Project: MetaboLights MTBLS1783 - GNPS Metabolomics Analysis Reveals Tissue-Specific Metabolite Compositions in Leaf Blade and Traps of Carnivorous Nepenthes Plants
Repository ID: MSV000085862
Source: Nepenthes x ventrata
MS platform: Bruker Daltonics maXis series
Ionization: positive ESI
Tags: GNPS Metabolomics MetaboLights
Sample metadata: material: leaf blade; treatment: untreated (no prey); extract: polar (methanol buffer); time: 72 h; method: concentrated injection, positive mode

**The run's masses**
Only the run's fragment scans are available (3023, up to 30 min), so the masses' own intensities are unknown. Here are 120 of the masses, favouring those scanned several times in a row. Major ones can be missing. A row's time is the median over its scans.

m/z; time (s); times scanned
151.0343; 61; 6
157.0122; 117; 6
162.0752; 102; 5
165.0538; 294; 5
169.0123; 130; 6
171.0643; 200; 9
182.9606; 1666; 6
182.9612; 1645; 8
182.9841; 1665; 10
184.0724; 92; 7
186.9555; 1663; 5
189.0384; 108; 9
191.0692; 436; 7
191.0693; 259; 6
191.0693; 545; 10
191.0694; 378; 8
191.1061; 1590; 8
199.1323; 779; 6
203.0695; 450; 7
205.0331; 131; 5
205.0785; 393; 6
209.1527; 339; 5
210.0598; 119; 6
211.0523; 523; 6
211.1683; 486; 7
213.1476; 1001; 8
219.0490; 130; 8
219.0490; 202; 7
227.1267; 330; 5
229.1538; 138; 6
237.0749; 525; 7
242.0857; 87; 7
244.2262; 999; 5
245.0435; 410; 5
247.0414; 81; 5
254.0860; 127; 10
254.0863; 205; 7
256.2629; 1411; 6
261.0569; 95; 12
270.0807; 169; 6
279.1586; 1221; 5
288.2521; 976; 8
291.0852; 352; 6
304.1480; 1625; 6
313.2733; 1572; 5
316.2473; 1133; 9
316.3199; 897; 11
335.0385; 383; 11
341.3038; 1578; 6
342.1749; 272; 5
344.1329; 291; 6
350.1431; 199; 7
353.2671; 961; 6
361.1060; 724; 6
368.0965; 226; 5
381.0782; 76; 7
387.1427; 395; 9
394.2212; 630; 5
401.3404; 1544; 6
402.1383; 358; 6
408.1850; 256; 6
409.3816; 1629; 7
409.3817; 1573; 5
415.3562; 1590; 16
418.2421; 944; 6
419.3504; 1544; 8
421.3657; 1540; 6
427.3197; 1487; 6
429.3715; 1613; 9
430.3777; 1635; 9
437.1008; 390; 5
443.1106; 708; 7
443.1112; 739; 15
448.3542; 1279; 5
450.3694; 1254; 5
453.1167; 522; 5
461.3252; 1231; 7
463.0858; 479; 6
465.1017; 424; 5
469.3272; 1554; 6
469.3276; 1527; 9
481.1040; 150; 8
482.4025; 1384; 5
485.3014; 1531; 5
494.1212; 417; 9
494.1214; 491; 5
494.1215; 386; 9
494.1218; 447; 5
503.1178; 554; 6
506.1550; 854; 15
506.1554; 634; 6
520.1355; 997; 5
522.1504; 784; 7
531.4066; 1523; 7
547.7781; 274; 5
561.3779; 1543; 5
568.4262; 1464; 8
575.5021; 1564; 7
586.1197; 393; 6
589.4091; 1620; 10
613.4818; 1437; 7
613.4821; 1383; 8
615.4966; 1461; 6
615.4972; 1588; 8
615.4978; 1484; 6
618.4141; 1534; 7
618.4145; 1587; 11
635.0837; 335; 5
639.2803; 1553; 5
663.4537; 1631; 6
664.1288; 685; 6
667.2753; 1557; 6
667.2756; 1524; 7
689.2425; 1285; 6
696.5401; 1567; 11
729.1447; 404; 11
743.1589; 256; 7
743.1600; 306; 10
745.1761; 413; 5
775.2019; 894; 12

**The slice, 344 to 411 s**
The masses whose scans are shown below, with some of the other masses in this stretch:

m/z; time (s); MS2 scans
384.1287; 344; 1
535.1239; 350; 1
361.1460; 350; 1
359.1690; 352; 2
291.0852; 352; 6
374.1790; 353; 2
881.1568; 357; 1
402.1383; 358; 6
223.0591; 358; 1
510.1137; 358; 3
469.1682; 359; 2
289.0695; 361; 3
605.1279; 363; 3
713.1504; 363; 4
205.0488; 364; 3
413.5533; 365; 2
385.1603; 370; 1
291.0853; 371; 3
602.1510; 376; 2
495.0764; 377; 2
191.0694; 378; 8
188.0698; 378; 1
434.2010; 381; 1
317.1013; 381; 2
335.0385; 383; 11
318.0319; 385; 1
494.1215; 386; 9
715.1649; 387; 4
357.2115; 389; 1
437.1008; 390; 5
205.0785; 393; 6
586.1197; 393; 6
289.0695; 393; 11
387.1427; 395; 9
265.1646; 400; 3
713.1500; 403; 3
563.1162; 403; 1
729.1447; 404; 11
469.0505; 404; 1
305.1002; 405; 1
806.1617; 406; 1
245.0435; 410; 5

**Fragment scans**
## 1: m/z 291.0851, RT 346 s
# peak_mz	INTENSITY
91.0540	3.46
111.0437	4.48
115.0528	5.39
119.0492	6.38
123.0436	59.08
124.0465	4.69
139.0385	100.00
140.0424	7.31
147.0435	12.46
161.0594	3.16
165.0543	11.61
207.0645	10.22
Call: Putatively epicatechin (C15H14O6, [M+H]+): Oc1cc(O)c2c(c1)OC(c1ccc(O)c(O)c1)C(O)C2 Ambiguous: 3`,4,4`,5,7-Pentahydroxyflavan (Oc1cc(O)c2c(c1)OC(c1ccc(O)c(O)c1)CC2O) fits too.
Peaks:
- 91.0540: C7H7+
- 111.0437: C6H7O2+ loss of C9H8O4
- 119.0492: C8H7O+ loss of C7H8O5
- 123.0436: C7H7O2+ loss of C8H8O4
- 139.0385: C7H7O3+ loss of C8H8O3
- 147.0435: C9H7O2+ loss of C6H8O4
- 161.0594: C10H9O2+ loss of C5H6O4
- 165.0543: C9H9O3+ loss of C6H6O3
- 207.0645: C11H11O4+ loss of C4H4O2

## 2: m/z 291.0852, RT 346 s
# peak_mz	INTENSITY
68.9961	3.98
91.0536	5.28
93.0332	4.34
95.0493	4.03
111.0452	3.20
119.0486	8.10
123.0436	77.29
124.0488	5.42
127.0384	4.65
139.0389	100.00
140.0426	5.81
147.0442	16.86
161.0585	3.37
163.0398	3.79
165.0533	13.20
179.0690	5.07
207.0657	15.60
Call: C15H14O6, seen as [M+H]+. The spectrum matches epicatechin, Oc1cc(O)c2c(c1)OC(c1ccc(O)c(O)c1)C(O)C2 (MSI level 2). Alternative with the same formula: 3`,4,4`,5,7-Pentahydroxyflavan (Oc1cc(O)c2c(c1)OC(c1ccc(O)c(O)c1)CC2O).
Peaks:
- 68.9961: C3HO2+
- 91.0536: C7H7+
- 93.0332: C6H5O+ loss of C9H10O5
- 95.0493: C6H7O+ loss of C9H8O5
- 119.0486: C8H7O+ loss of C7H8O5
- 123.0436: C7H7O2+ loss of C8H8O4
- 127.0384: C6H7O3+ loss of C9H8O3
- 139.0389: C7H7O3+ loss of C8H8O3
- 147.0442: C9H7O2+ loss of C6H8O4
- 161.0585: C10H9O2+ loss of C5H6O4
- 165.0533: C9H9O3+ loss of C6H6O3
- 179.0690: C10H11O3+ loss of C5H4O3
- 207.0657: C11H11O4+ loss of C4H4O2

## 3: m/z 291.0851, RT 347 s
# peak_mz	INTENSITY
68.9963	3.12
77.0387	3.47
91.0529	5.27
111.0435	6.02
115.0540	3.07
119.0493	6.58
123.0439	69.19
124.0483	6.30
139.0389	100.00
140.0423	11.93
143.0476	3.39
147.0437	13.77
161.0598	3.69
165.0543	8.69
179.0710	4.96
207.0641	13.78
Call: Level 2: epicatechin | C15H14O6 | [M+H]+ | Oc1cc(O)c2c(c1)OC(c1ccc(O)c(O)c1)C(O)C2 Could also be 3`,4,4`,5,7-Pentahydroxyflavan (Oc1cc(O)c2c(c1)OC(c1ccc(O)c(O)c1)CC2O).
Peaks:
- 68.9963: C3HO2+
- 111.0435: C6H7O2+ loss of C9H8O4
- 115.0540: C9H7+ loss of C6H8O6
- 119.0493: C8H7O+ loss of C7H8O5
- 123.0439: C7H7O2+ loss of C8H8O4
- 139.0389: C7H7O3+ loss of C8H8O3
- 147.0437: C9H7O2+ loss of C6H8O4
- 161.0598: C10H9O2+ loss of C5H6O4
- 165.0543: C9H9O3+ loss of C6H6O3
- 207.0641: C11H11O4+ loss of C4H4O2

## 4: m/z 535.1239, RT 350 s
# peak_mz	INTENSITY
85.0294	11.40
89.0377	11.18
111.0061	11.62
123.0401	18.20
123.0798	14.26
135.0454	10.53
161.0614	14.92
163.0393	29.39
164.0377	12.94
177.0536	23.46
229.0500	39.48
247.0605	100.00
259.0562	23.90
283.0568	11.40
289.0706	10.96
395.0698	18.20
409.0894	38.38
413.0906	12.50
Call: Small ions: 89.0377 C7H5+.

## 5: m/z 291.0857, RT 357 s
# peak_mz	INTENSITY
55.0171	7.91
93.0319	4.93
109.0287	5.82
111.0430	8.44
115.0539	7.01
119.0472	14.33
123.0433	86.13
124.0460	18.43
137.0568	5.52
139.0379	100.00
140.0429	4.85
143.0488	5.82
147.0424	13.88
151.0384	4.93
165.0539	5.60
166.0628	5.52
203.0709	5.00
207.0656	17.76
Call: Level 3: C15H14O6 | [M+H]+ | epicatechin or isomer | Oc1cc(O)c2c(c1)OC(c1ccc(O)c(O)c1)C(O)C2 Could also be 3`,4,4`,5,7-Pentahydroxyflavan (Oc1cc(O)c2c(c1)OC(c1ccc(O)c(O)c1)CC2O).
Peaks:
- 55.0171: C3H3O+
- 111.0430: C6H7O2+ loss of C9H8O4
- 115.0539: C9H7+ loss of C6H8O6
- 123.0433: C7H7O2+ loss of C8H8O4
- 139.0379: C7H7O3+ loss of C8H8O3
- 143.0488: C10H7O+ loss of C5H8O5
- 151.0384: C8H7O3+ loss of C7H8O3
- 165.0539: C9H9O3+ loss of C6H6O3
- 207.0656: C11H11O4+ loss of C4H4O2

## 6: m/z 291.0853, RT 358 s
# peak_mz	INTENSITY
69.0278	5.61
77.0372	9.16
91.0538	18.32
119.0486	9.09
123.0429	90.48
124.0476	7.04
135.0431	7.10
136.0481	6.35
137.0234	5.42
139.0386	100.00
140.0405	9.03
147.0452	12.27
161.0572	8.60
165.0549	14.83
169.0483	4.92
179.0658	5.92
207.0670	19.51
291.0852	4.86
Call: Level 3: C15H14O6 | [M+H]+ | epicatechin or isomer | Oc1ccc(C2Oc3cc(O)cc(O)c3CC2O)cc1O Alternative with the same formula: 3`,4,4`,5,7-Pentahydroxyflavan (Oc1cc(O)c2c(c1)OC(c1ccc(O)c(O)c1)CC2O).
Peaks:
- 91.0538: C7H7+
- 119.0486: C8H7O+ loss of C7H8O5
- 123.0429: C7H7O2+ loss of C8H8O4
- 135.0431: C8H7O2+ loss of C7H8O4
- 137.0234: C7H5O3+ loss of C8H10O3
- 139.0386: C7H7O3+ loss of C8H8O3
- 165.0549: C9H9O3+ loss of C6H6O3
- 169.0483: C8H9O4+ loss of C7H6O2
- 291.0852: C15H15O6+ precursor

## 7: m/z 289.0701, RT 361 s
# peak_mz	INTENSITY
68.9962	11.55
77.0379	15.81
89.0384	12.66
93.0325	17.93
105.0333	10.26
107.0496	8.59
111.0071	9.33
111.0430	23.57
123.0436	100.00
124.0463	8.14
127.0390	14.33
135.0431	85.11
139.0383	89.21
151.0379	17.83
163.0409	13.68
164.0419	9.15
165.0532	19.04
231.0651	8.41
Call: Ion formula C15H13O6+; adduct and structure open.
Peaks:
- 68.9962: C3HO2+
- 77.0379: C6H5+
- 89.0384: C7H5+
- 93.0325: C6H5O+ loss of C9H8O5
- 105.0333: C7H5O+ loss of C8H8O5
- 107.0496: C7H7O+ loss of C8H6O5
- 111.0071: C5H3O3+ loss of C10H10O3
- 111.0430: C6H7O2+ loss of C9H6O4
- 123.0436: C7H7O2+ loss of C8H6O4
- 127.0390: C6H7O3+ loss of C9H6O3
- 135.0431: C8H7O2+ loss of C7H6O4
- 139.0383: C7H7O3+ loss of C8H6O3
- 151.0379: C8H7O3+ loss of C7H6O3
- 231.0651: C13H11O4+ loss of C2H2O2

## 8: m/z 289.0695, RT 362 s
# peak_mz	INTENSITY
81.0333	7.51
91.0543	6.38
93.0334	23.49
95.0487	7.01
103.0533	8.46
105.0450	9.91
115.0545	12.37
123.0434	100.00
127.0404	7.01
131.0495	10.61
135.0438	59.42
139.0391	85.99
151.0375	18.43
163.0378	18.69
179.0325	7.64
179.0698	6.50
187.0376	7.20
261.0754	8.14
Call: Ion formula C15H13O6+; adduct and structure open.
Peaks:
- 81.0333: C5H5O+
- 91.0543: C7H7+ loss of C8H6O6
- 93.0334: C6H5O+ loss of C9H8O5
- 95.0487: C6H7O+ loss of C9H6O5
- 103.0533: C8H7+ loss of C7H6O6
- 115.0545: C9H7+ loss of C6H6O6
- 123.0434: C7H7O2+ loss of C8H6O4
- 131.0495: C9H7O+ loss of C6H6O5
- 135.0438: C8H7O2+ loss of C7H6O4
- 139.0391: C7H7O3+ loss of C8H6O3
- 163.0378: C9H7O3+ loss of C6H6O3
- 179.0325: C9H7O4+ loss of C6H6O2
- 187.0376: C11H7O3+ loss of C4H6O3
- 261.0754: C14H13O5+ loss of CO

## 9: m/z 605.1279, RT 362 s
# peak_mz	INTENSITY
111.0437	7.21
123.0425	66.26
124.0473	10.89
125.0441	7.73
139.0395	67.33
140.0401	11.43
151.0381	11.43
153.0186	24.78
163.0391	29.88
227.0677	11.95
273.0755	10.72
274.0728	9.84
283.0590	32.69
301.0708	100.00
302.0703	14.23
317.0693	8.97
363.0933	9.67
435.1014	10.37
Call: Likely formula C31H24O13 ([M+H]+, ion C31H25O13+).
Peaks:
- 111.0437: C6H7O2+
- 139.0395: C7H7O3+
- 151.0381: C8H7O3+
- 153.0186: C7H5O4+
- 163.0391: C9H7O3+
- 273.0755: C15H13O5+
- 283.0590: C16H11O5+
- 301.0708: C16H13O6+

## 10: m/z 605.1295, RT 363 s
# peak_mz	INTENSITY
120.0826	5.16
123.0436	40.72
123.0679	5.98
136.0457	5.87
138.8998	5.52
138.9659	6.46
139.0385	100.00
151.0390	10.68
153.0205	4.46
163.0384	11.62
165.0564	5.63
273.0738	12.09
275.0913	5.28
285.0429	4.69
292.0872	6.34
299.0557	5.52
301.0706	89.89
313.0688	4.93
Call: Likely formula C31H24O13 ([M+H]+, ion C31H25O13+). Class: Flavonoids.
Peaks:
- 123.0436: C7H7O2+
- 139.0385: C7H7O3+
- 151.0390: C8H7O3+
- 163.0384: C9H7O3+
- 273.0738: C15H13O5+
- 275.0913: C15H15O5+
- 299.0557: C16H11O6+
- 301.0706: C16H13O6+
- 313.0688: C17H13O6+

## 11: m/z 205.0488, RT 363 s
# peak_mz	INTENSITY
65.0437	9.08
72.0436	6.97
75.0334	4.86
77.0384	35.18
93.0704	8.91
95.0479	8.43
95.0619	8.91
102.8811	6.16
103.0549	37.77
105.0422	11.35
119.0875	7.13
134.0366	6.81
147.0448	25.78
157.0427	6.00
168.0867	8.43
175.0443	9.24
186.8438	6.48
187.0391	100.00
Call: Ion formula C11H9O4+; adduct and structure open.
Peaks:
- 77.0384: C6H5+ loss of C5H4O4
- 103.0549: C8H7+ loss of C3H2O4
- 187.0391: C11H7O3+ loss of H2O

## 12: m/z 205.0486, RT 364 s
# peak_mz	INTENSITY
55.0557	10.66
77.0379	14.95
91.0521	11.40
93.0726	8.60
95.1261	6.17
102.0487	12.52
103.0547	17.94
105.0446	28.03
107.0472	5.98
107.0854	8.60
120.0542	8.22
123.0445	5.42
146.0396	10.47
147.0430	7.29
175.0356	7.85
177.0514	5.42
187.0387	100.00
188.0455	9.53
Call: Likely formula C11H8O4 ([M+H]+, ion C11H9O4+).
Peaks:
- 77.0379: C6H5+ loss of C5H4O4
- 103.0547: C8H7+ loss of C3H2O4
- 123.0445: C7H7O2+ loss of C4H2O2
- 147.0430: C9H7O2+ loss of C2H2O2
- 187.0387: C11H7O3+ loss of H2O

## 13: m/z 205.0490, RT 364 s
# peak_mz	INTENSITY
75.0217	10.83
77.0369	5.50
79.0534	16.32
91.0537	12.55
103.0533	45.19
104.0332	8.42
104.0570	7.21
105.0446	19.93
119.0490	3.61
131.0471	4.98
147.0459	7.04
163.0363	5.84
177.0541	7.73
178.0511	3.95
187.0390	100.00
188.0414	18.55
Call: Likely formula C11H8O4 ([M+H]+, ion C11H9O4+).
Peaks:
- 91.0537: C7H7+ loss of C4H2O4
- 103.0533: C8H7+ loss of C3H2O4
- 177.0541: C10H9O3+ loss of CO
- 187.0390: C11H7O3+ loss of H2O

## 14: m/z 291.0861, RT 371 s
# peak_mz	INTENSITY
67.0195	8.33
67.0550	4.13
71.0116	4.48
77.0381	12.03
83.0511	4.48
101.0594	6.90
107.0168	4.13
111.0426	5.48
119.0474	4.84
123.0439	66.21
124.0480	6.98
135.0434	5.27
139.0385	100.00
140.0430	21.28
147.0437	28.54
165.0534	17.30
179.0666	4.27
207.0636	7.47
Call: Formula C15H14O6, ion [M+H]+. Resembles epicatechin (C1(c2ccc(O)c(O)c2)Oc2cc(O)cc(O)c2CC1O) but not peak for peak; possibly an isomer. Alternative with the same formula: 3`,4,4`,5,7-Pentahydroxyflavan (Oc1cc(O)c2c(c1)OC(c1ccc(O)c(O)c1)CC2O).
Peaks:
- 123.0439: C7H7O2+ loss of C8H8O4
- 135.0434: C8H7O2+ loss of C7H8O4
- 139.0385: C7H7O3+ loss of C8H8O3
- 147.0437: C9H7O2+ loss of C6H8O4
- 165.0534: C9H9O3+ loss of C6H6O3
- 207.0636: C11H11O4+ loss of C4H4O2

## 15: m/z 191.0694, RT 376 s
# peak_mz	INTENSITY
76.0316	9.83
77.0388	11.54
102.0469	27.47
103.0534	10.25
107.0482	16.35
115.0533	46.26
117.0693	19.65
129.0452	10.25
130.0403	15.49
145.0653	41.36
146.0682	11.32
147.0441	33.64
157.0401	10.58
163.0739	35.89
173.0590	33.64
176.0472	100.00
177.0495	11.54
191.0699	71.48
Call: Ion formula C11H11O3+; adduct and structure open.
Peaks:
- 77.0388: C6H5+ loss of C5H6O3
- 102.0469: C8H6+•
- 103.0534: C8H7+ loss of C3H4O3
- 107.0482: C7H7O+ loss of C4H4O2
- 115.0533: C9H7+ loss of C2H4O3
- 117.0693: C9H9+ loss of C2H2O3
- 130.0403: C9H6O+•
- 145.0653: C10H9O+ loss of CH2O2
- 147.0441: C9H7O2+ loss of C2H4O
- 173.0590: C11H9O2+ loss of H2O
- 176.0472: C10H8O3+•
- 191.0699: C11H11O3+ precursor

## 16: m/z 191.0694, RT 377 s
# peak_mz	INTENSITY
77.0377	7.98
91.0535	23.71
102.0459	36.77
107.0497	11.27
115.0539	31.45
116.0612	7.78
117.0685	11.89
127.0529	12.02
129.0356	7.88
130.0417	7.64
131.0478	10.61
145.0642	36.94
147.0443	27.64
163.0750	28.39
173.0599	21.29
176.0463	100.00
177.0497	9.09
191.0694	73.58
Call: Ion formula C11H11O3+; adduct and structure open.
Peaks:
- 77.0377: C6H5+ loss of C5H6O3
- 91.0535: C7H7+ loss of C4H4O3
- 102.0459: C8H6+•
- 107.0497: C7H7O+ loss of C4H4O2
- 115.0539: C9H7+ loss of C2H4O3
- 145.0642: C10H9O+ loss of CH2O2
- 147.0443: C9H7O2+ loss of C2H4O
- 163.0750: C10H11O2+ loss of CO
- 173.0599: C11H9O2+ loss of H2O
- 176.0463: C10H8O3+•
- 191.0694: C11H11O3+ precursor

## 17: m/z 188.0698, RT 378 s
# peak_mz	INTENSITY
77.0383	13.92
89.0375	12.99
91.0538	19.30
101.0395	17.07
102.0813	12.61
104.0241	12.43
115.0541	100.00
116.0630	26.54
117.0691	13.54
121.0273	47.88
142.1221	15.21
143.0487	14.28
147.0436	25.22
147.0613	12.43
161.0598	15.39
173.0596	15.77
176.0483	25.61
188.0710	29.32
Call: Ion formula C11H10NO2+; adduct and structure open.
Peaks:
- 77.0383: C6H5+ loss of C5H5NO2
- 89.0375: C7H5+ loss of C4H5NO2
- 91.0538: C7H7+ loss of C4H3NO2
- 115.0541: C9H7+ loss of C2H3NO2
- 117.0691: C9H9+ loss of C2HNO2
- 121.0273: C7H5O2+ loss of C4H5N
- 143.0487: C10H7O+ loss of CH3NO
- 147.0436: C9H7O2+ loss of C2H3N
- 161.0598: C10H9O2+ loss of HCN
- 188.0710: C11H10NO2+ precursor

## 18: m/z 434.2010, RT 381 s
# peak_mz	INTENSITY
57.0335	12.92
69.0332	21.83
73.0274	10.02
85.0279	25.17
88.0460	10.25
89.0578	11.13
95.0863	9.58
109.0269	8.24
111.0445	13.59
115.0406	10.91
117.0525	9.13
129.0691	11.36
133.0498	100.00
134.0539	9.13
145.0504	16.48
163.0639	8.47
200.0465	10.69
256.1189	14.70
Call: Likely formula C19H28O10 ([M+NH4]+, ion C19H32NO10+).
Peaks:
- 57.0335: C3H5O+
- 69.0332: C4H5O+
- 73.0274: C3H5O2+
- 85.0279: C4H5O2+
- 95.0863: C7H11+
- 111.0445: C6H7O2+
- 129.0691: C10H9+
- 133.0498: C5H9O4+
- 200.0465: C12H8O3+•

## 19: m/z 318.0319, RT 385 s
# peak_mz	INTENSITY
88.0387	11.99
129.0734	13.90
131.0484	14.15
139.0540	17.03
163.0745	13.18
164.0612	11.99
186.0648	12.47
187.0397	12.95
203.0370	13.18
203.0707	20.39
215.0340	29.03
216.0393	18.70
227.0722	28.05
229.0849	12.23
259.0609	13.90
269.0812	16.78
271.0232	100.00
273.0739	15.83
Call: Small ions: 88.0387 C3H6NO2+.

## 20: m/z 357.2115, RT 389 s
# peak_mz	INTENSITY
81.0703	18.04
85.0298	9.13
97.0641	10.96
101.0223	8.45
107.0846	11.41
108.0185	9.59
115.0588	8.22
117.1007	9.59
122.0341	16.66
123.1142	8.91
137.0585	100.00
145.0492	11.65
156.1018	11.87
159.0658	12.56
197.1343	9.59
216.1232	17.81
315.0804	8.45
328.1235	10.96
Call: Small ions: 156.1018 C8H14NO2+, 122.0341 C5H4N3O+, 108.0185 C4H2N3O+, 107.0846 C8H11+, 101.0223 C4H5O3+, 81.0703 C6H9+. Tentative formulas, best first: C16H29N4O5+ 0.16.

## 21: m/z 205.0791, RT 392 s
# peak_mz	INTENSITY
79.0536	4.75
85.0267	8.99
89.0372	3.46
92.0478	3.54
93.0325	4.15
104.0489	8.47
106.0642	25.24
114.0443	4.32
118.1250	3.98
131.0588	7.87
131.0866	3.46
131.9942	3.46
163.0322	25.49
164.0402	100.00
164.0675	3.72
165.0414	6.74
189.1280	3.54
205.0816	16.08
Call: Likely formula C11H12N2S ([M+H]+, ion C11H13N2S+). This scan alone may not settle the call.
Peaks:
- 79.0536: C6H7+ loss of C5H6N2S
- 104.0489: C7H6N+ loss of C4H7NS
- 106.0642: C7H8N+ loss of C4H5NS
- 163.0322: C8H7N2S+ loss of C3H6
- 164.0402: C8H8N2S+•
Possible structures for C11H12N2S [M+H]+ (probability):
- 17% 6-methyl-2-prop-2-enylsulfanyl-1H-benzimidazole, C=CCSc1nc2ccc(C)cc2[nH]1
- 83% none of these

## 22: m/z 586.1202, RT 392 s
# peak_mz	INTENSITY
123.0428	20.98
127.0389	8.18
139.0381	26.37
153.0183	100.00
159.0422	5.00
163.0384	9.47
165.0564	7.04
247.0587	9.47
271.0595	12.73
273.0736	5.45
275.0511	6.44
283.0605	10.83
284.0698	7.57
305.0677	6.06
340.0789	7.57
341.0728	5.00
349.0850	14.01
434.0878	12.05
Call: Best ion formula, uncertain: C24H28NO14S+. This scan alone may not settle the call.
Peaks:
- 123.0428: C7H7O2+
- 127.0389: C6H7O3+
- 139.0381: C7H7O3+
- 153.0183: C7H5O4+
- 163.0384: C9H7O3+
- 247.0587: C13H11O5+
- 271.0595: C15H11O5+
- 273.0736: C19H13S+
- 275.0511: C18H11OS+
- 283.0605: C16H11O5+
- 284.0698: C19H10NO2+
- 305.0677: C12H17O7S+
- 340.0789: C22H14NOS+

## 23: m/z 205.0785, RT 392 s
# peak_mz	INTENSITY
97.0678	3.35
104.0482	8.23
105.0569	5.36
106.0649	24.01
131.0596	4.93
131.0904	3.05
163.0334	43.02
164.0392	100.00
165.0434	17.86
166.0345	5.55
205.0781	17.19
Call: Likely formula C11H12N2S ([M+H]+, ion C11H13N2S+). This scan alone may not settle the call.
Peaks:
- 106.0649: C7H8N+ loss of C4H5NS
- 131.0596: C8H7N2+ loss of C3H6S
- 164.0392: C8H8N2S+•
- 205.0781: C11H13N2S+ precursor
Possible structures for C11H12N2S [M+H]+ (probability):
- 19% 1-methyl-2-prop-2-enylsulfanylbenzimidazole, C=CCSc1nc2ccccc2n1C
- 81% none of these

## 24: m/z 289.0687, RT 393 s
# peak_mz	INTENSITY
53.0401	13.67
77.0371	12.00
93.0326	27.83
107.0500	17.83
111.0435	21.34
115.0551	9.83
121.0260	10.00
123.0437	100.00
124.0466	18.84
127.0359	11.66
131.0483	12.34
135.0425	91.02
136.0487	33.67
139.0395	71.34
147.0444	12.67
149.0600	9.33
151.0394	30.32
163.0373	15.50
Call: Likely formula C15H12O6 ([M+H]+, ion C15H13O6+). This scan alone may not settle the call.
Peaks:
- 93.0326: C6H5O+ loss of C9H8O5
- 111.0435: C6H7O2+ loss of C9H6O4
- 123.0437: C7H7O2+ loss of C8H6O4
- 131.0483: C9H7O+ loss of C6H6O5
- 139.0395: C7H7O3+ loss of C8H6O3
- 147.0444: C9H7O2+ loss of C6H6O4
- 149.0600: C9H9O2+ loss of C6H4O4
- 151.0394: C8H7O3+ loss of C7H6O3
Possible structures (probability):
- 9% Epigallocatechin, Oc1cc(O)c2c(c1)OC(c1cc(O)c(O)c(O)c1)C(O)C2 as [M+H-H2O]+
- 5% O=C1c2ccc(O)cc2OCC1c1cc(O)c(O)c(O)c1 as [M+H]+
- 5% O=C1c2cc(O)cc(O)c2OCC1c1ccc(O)c(O)c1 as [M+H]+
- 81% none of these

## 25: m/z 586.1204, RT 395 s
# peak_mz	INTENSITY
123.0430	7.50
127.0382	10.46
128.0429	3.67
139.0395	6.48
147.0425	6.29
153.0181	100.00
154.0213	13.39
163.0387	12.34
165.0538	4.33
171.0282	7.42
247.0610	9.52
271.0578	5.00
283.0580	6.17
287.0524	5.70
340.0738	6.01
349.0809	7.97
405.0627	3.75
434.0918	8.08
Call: Best ion formula, uncertain: C24H28NO14S+. This scan alone may not settle the call.
Peaks:
- 123.0430: C7H7O2+
- 127.0382: C6H7O3+
- 139.0395: C7H7O3+
- 153.0181: C7H5O4+
- 163.0387: C9H7O3+
- 165.0538: C9H9O3+
- 171.0282: C7H7O5+
- 271.0578: C19H11S+
- 287.0524: C19H11OS+
- 349.0809: C10H21O11S+

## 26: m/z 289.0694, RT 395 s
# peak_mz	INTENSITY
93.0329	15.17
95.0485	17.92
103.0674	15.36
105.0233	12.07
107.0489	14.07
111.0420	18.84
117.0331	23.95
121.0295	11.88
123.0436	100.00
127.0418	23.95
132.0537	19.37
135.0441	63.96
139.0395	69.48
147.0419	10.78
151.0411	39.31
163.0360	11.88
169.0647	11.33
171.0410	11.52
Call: Likely formula C15H12O6 ([M+H]+, ion C15H13O6+). This scan alone may not settle the call.
Peaks:
- 93.0329: C6H5O+ loss of C9H8O5
- 95.0485: C6H7O+ loss of C9H6O5
- 107.0489: C7H7O+ loss of C8H6O5
- 117.0331: C8H5O+ loss of C7H8O5
- 123.0436: C7H7O2+ loss of C8H6O4
- 135.0441: C8H7O2+ loss of C7H6O4
- 139.0395: C7H7O3+ loss of C8H6O3
- 169.0647: C12H9O+ loss of C3H4O5
Possible structures (probability):
- 9% Epigallocatechin, Oc1cc(O)c2c(c1)OC(c1cc(O)c(O)c(O)c1)C(O)C2 as [M+H-H2O]+
- 5% O=C1c2ccc(O)cc2OCC1c1cc(O)c(O)c(O)c1 as [M+H]+
- 5% O=C1c2cc(O)cc(O)c2OCC1c1ccc(O)c(O)c1 as [M+H]+
- 81% none of these

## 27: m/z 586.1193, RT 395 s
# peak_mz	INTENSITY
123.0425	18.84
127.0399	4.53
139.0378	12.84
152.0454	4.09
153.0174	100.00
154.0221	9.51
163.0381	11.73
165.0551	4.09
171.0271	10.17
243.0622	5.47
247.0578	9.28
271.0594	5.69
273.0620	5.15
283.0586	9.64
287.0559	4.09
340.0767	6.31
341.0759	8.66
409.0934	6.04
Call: Best ion formula, uncertain: C24H28NO14S+. This scan alone may not settle the call.
Peaks:
- 139.0378: C7H7O3+
- 153.0174: C7H5O4+
- 163.0381: C9H7O3+
- 165.0551: C9H9O3+
- 247.0578: C17H11S+
- 271.0594: C15H11O5+
- 273.0620: C8H17O8S+
- 283.0586: C16H11O5+
- 287.0559: C15H11O6+
- 340.0767: C22H14NOS+
- 409.0934: C19H21O8S+ loss of C5H7NO6

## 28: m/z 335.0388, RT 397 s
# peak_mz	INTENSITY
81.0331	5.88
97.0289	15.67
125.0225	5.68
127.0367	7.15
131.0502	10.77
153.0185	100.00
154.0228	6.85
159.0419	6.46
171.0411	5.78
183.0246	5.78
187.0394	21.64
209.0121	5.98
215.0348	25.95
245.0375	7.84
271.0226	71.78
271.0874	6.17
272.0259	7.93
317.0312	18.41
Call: Best ion formula, uncertain: C15H11O9+. This scan alone may not settle the call.
Peaks:
- 81.0331: C5H5O+
- 97.0289: C5H5O2+
- 125.0225: C6H5O3+
- 153.0185: C7H5O4+ loss of C8H6O5
- 187.0394: C11H7O3+ loss of C4H4O6

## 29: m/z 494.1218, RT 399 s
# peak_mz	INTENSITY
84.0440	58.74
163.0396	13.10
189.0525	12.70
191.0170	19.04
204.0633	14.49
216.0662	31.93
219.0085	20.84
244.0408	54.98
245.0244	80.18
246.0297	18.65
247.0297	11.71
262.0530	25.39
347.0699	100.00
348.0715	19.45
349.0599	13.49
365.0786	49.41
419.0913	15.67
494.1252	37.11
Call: Likely formula C21H23N3O9S ([M+H]+, ion C21H24N3O9S+).
Peaks:
- 84.0440: C4H6NO+
- 163.0396: C9H7O3+
- 189.0525: C9H7N3O2+•
- 191.0170: C4H5N3O6+•
- 219.0085: C9H5N3O2S+•
- 244.0408: C4H10N3O9+
- 262.0530: C13H12NO3S+
- 347.0699: C16H15N2O5S+ loss of C5H9NO4
- 349.0599: C16H15NO6S+•
- 365.0786: C16H17N2O6S+ loss of C5H7NO3
- 419.0913: C19H19N2O7S+ loss of C2H5NO2
- 494.1252: C21H24N3O9S+ precursor
Possible structures for C21H23N3O9S [M+H]+ (probability):
- 50% CC1=C(SCC(NC(=O)CCC(N)C(=O)O)C(=O)NCC(=O)O)C(=O)c2c(O)cccc2C1=O
- 50% none of these

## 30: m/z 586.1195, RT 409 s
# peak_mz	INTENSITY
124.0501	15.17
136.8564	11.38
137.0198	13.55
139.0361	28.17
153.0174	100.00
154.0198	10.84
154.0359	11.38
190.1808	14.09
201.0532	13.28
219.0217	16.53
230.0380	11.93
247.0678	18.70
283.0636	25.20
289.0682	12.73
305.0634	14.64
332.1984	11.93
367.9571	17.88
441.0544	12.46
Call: Small ions: 124.0501 C5H6N3O+.

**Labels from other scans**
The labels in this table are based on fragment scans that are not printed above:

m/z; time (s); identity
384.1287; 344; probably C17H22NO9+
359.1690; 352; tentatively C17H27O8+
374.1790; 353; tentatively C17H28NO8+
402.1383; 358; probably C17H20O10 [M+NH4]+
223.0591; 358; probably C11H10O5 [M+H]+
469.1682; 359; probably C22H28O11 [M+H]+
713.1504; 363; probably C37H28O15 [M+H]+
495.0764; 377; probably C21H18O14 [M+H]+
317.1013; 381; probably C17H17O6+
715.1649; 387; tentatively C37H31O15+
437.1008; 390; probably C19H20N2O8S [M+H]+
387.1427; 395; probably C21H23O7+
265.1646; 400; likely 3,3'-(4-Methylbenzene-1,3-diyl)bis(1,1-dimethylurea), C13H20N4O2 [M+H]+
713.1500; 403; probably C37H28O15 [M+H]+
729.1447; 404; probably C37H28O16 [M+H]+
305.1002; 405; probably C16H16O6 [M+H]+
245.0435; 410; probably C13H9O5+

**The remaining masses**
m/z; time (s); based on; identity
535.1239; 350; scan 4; unknown
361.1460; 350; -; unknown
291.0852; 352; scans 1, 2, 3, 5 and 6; putatively epicatechin or an isomer, C15H14O6 [M+H]+
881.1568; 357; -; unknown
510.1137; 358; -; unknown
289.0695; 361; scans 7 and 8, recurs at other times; C15H13O6+ (perhaps background, or a peak's tail)
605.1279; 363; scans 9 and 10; probably C31H24O13 [M+H]+
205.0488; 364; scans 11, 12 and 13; probably C11H8O4 [M+H]+
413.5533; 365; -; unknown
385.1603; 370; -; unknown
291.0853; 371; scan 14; tentatively epicatechin or an isomer, C15H14O6 [M+H]+
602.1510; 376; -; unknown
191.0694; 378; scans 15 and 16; C11H11O3+
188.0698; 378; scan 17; C11H10NO2+
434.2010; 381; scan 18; probably C19H28O10 [M+NH4]+
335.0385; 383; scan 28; tentatively C15H11O9+
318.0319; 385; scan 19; unknown
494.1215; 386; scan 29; probably C21H23N3O9S [M+H]+
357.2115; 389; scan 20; unknown
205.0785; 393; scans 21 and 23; probably C11H12N2S [M+H]+
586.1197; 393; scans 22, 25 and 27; tentatively C24H28NO14S+
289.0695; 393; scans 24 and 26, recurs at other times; probably C15H12O6 [M+H]+ (perhaps background, or a peak's tail)
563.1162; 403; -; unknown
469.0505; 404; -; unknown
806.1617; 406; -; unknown